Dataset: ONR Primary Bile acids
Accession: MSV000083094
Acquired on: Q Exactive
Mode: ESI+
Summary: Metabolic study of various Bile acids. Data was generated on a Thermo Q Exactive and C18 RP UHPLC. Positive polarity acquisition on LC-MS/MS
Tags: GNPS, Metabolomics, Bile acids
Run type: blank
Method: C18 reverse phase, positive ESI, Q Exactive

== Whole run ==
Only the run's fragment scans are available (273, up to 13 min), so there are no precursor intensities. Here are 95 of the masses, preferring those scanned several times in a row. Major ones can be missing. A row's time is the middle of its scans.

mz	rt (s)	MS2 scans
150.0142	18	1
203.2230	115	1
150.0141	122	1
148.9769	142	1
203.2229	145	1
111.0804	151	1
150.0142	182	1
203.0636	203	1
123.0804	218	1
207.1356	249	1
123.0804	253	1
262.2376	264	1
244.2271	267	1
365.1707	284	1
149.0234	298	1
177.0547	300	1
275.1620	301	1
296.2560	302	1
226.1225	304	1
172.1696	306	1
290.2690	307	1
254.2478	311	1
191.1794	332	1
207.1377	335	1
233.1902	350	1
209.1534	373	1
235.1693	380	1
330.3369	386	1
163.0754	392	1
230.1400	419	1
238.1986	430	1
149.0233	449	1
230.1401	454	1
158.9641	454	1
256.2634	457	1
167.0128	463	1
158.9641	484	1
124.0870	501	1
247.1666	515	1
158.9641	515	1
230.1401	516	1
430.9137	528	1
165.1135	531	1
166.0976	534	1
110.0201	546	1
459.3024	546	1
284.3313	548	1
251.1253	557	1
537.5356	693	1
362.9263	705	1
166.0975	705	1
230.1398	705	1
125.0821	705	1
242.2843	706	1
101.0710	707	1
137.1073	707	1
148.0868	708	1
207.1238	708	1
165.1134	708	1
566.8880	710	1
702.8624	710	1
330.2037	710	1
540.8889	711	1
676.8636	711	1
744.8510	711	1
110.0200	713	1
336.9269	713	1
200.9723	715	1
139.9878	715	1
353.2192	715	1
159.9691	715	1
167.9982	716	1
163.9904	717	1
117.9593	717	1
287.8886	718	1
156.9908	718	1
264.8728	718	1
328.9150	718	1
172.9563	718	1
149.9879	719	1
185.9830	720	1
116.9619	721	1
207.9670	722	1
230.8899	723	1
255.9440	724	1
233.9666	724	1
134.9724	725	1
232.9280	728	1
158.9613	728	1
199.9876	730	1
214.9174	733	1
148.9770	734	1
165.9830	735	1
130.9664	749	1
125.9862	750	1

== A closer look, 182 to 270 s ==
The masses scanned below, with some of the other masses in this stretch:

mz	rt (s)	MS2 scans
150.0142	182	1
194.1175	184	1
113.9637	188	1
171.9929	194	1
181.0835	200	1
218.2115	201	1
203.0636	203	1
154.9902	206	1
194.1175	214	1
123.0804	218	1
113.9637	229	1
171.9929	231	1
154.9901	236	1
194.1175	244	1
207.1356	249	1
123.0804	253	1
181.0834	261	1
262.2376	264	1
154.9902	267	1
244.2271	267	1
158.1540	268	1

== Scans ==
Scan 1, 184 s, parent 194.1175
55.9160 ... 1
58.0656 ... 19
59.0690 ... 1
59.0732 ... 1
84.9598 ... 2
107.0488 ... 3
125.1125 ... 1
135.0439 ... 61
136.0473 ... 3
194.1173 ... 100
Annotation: [M]+ of C11H16NO2; best candidate, uncertain: (4-carboxyphenyl)methyl-trimethylazanium, C[N+](C)(C)Cc1ccc(C(=O)O)cc1.
Candidates for C11H16NO2 [M]+, with the chance of each:
- (4-carboxyphenyl)methyl-trimethylazanium, C[N+](C)(C)Cc1ccc(C(=O)O)cc1 0.58
- (3-carboxyphenyl)methyl-trimethylazanium, C[N+](C)(C)Cc1cccc(C(=O)O)c1 0.06
- something else 0.36
Assigned peaks:
- 194.1173 precursor
- 135.0439 C8H7O2+ (loss of C3H9N)
- 107.0488 C7H7O+ (loss of C4H9NO)
- 58.0656 C3H8N+

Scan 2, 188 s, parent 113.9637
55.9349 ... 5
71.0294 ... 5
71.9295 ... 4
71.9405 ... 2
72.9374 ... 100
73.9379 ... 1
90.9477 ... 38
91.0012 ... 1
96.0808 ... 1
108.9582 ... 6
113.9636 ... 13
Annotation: Reads as iron adduct ion (FeC2H4NO+).

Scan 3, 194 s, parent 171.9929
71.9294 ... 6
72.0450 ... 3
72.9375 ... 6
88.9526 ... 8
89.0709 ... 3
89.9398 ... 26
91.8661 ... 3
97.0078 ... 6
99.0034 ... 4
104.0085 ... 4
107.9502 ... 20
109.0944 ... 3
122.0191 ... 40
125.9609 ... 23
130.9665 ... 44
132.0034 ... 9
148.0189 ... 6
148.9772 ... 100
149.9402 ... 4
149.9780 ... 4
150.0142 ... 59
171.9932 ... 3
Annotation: Likely inorganic or metal-containing ion.

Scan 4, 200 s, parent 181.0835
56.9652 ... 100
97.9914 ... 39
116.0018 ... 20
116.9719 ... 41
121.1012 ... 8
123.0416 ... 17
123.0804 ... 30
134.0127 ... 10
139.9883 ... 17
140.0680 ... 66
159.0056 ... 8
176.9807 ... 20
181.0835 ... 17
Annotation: Best ion formula, uncertain: C8H14NaO3+. The call may need more than this one scan. Much of the strong signal is not assigned to this ion.

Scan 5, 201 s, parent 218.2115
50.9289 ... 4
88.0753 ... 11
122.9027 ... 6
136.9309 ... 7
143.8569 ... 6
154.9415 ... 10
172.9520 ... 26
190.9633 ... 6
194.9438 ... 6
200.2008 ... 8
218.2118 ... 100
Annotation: Composition C12H28NO2+; not identified further.

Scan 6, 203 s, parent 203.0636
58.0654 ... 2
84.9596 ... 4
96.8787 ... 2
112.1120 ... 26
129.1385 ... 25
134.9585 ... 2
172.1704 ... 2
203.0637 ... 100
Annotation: Not annotated.

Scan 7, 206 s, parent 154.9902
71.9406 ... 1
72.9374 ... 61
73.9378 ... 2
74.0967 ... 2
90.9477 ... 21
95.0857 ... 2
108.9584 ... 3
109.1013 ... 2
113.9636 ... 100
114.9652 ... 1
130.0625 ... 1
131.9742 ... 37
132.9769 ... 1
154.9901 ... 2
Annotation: Likely inorganic or metal-containing ion.

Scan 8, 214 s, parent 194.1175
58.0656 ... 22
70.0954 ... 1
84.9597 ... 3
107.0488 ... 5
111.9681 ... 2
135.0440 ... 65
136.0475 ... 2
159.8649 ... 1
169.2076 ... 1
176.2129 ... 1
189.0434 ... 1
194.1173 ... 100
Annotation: [M]+ of C11H16NO2; best candidate, uncertain: (4-carboxyphenyl)methyl-trimethylazanium, C[N+](C)(C)Cc1ccc(C(=O)O)cc1.
Candidates for C11H16NO2 [M]+, with the chance of each:
- (4-carboxyphenyl)methyl-trimethylazanium, C[N+](C)(C)Cc1ccc(C(=O)O)cc1 0.58
- (3-carboxyphenyl)methyl-trimethylazanium, C[N+](C)(C)Cc1cccc(C(=O)O)c1 0.06
- something else 0.36
Assigned peaks:
- 194.1173 precursor
- 135.0440 C8H7O2+ (loss of C3H9N)
- 107.0488 C7H7O+ (loss of C4H9NO)
- 58.0656 C3H8N+

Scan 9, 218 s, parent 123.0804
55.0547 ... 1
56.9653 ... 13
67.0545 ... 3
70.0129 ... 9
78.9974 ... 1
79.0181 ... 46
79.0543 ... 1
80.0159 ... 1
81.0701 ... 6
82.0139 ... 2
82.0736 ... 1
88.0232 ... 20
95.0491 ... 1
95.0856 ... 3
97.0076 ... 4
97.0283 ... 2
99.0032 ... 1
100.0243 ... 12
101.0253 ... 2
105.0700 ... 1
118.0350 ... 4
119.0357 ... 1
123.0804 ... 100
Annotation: C8H11O+; most likely C8H10O as [M+H]+. No structure assigned.

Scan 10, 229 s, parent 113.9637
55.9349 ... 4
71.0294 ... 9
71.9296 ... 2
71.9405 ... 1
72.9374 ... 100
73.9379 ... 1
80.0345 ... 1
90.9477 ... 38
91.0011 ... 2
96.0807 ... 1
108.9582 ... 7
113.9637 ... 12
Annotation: Reads as iron adduct ion (FeC2H4NO+).

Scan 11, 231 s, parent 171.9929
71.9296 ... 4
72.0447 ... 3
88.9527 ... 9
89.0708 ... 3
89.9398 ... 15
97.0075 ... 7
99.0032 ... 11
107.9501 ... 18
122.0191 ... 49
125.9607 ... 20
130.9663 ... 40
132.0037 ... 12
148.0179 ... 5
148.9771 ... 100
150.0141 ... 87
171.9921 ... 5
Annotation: Likely inorganic or metal-containing ion.

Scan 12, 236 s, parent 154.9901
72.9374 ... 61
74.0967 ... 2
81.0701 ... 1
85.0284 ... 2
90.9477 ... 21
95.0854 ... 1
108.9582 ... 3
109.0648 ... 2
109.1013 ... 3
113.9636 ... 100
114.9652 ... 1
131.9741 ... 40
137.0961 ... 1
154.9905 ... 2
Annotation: Likely inorganic or metal-containing ion.

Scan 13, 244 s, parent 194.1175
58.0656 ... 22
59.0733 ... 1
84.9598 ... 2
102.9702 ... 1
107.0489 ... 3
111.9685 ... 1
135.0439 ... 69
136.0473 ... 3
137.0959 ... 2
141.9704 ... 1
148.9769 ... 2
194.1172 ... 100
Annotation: [M]+ of C11H16NO2; best candidate, uncertain: (4-carboxyphenyl)methyl-trimethylazanium, C[N+](C)(C)Cc1ccc(C(=O)O)cc1.
Candidates for C11H16NO2 [M]+, with the chance of each:
- (4-carboxyphenyl)methyl-trimethylazanium, C[N+](C)(C)Cc1ccc(C(=O)O)cc1 0.58
- (3-carboxyphenyl)methyl-trimethylazanium, C[N+](C)(C)Cc1cccc(C(=O)O)c1 0.06
- something else 0.36
Assigned peaks:
- 194.1172 precursor
- 135.0439 C8H7O2+ (loss of C3H9N)
- 107.0489 C7H7O+ (loss of C4H9NO)
- 58.0656 C3H8N+

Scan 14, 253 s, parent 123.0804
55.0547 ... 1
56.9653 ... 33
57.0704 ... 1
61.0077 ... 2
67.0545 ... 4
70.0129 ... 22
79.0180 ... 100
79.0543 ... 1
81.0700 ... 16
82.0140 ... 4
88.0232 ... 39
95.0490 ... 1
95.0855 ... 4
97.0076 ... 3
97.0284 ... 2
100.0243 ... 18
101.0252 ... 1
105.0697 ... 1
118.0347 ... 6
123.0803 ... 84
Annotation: C8H11O+; most likely C8H10O as [M+H]+. No structure assigned.
Assigned peaks:
- 123.0803 precursor
- 95.0855 C7H11+ (loss of CO)
- 81.0700 C6H9+ (loss of C2H2O)
- 79.0180 C5H3O+ (loss of C3H8)
- 67.0545 C5H7+ (loss of C3H4O)

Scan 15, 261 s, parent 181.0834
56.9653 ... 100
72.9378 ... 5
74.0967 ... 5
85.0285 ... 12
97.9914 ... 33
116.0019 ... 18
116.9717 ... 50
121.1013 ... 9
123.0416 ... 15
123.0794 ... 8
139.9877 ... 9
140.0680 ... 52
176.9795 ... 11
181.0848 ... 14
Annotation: Best ion formula, uncertain: C8H14NaO3+. The call may need more than this one scan. Much of the strong signal is not assigned to this ion.

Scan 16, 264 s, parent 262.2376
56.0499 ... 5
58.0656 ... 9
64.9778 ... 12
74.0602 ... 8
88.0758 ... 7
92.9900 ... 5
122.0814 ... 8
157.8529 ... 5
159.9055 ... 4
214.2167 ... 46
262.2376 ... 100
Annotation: Tentatively N,N-bis(2-hydroxyethyl)decan-1-amine oxide, CCCCCCCCCC[N+]([O-])(CCO)CCO or a related isomer (C14H31NO3, [M+H]+).
Assigned peaks:
- 262.2376 precursor
- 214.2167 C13H28NO+ (loss of CH4O2)
- 122.0814 C4H12NO3+
- 88.0758 C4H10NO+
- 74.0602 C3H8NO+
- 58.0656 C3H8N+
- 56.0499 C3H6N+

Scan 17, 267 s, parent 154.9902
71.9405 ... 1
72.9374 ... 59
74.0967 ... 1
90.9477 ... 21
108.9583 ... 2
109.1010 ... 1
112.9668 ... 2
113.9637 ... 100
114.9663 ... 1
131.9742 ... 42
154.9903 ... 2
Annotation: Likely inorganic or metal-containing ion.

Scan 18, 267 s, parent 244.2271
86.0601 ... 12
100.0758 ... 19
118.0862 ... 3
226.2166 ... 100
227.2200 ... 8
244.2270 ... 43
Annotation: C14H30NO2+; most likely C14H29NO2 as [M+H]+. No structure assigned.
Assigned peaks:
- 244.2270 precursor
- 226.2166 C14H28NO+ (loss of H2O)
- 100.0758 C5H10NO+
- 86.0601 C4H8NO+

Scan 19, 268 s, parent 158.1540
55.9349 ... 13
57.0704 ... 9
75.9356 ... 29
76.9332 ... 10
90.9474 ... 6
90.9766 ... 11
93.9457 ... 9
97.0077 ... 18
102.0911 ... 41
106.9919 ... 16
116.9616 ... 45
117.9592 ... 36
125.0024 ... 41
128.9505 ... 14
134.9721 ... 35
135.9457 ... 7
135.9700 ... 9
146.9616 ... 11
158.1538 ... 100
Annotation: Best ion formula, uncertain: C9H20NO+. Much of the strong signal is not assigned to this ion.

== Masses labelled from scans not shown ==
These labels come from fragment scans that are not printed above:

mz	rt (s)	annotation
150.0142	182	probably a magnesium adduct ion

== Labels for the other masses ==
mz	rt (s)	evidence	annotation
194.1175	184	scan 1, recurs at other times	tentatively (4-carboxyphenyl)methyl-trimethylazanium, C11H16NO2 [M]+, usually a lab contaminant (perhaps background, or a peak's tail)
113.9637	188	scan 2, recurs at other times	probably an iron adduct ion (perhaps background, or a peak's tail)
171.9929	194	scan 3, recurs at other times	probably an inorganic or metal-containing ion (perhaps background, or a peak's tail)
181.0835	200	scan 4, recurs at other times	tentatively C8H14NaO3+ (the spectrum may be mixed) (perhaps background, or a peak's tail)
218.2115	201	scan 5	probably C12H28NO2+
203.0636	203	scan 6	unassigned
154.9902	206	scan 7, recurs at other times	probably an inorganic or metal-containing ion (perhaps background, or a peak's tail)
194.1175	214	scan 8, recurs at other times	tentatively (4-carboxyphenyl)methyl-trimethylazanium, C11H16NO2 [M]+, usually a lab contaminant (perhaps background, or a peak's tail)
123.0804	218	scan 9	probably C8H10O [M+H]+
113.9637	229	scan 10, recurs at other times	probably an iron adduct ion (perhaps background, or a peak's tail)
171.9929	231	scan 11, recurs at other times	probably an inorganic or metal-containing ion (perhaps background, or a peak's tail)
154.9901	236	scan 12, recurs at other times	probably an inorganic or metal-containing ion (perhaps background, or a peak's tail)
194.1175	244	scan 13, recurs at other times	tentatively (4-carboxyphenyl)methyl-trimethylazanium, C11H16NO2 [M]+, usually a lab contaminant (perhaps background, or a peak's tail)
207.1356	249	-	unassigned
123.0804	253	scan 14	probably C8H10O [M+H]+
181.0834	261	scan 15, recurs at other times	tentatively C8H14NaO3+ (the spectrum may be mixed) (perhaps background, or a peak's tail)
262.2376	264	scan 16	tentatively N,N-bis(2-hydroxyethyl)decan-1-amine oxide or an isomer, C14H31NO3 [M+H]+, usually a lab contaminant
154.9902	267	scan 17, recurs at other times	probably an inorganic or metal-containing ion (perhaps background, or a peak's tail)
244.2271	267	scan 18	probably C14H29NO2 [M+H]+
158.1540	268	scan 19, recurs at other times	tentatively C9H20NO+ (the spectrum may be mixed) (perhaps background, or a peak's tail)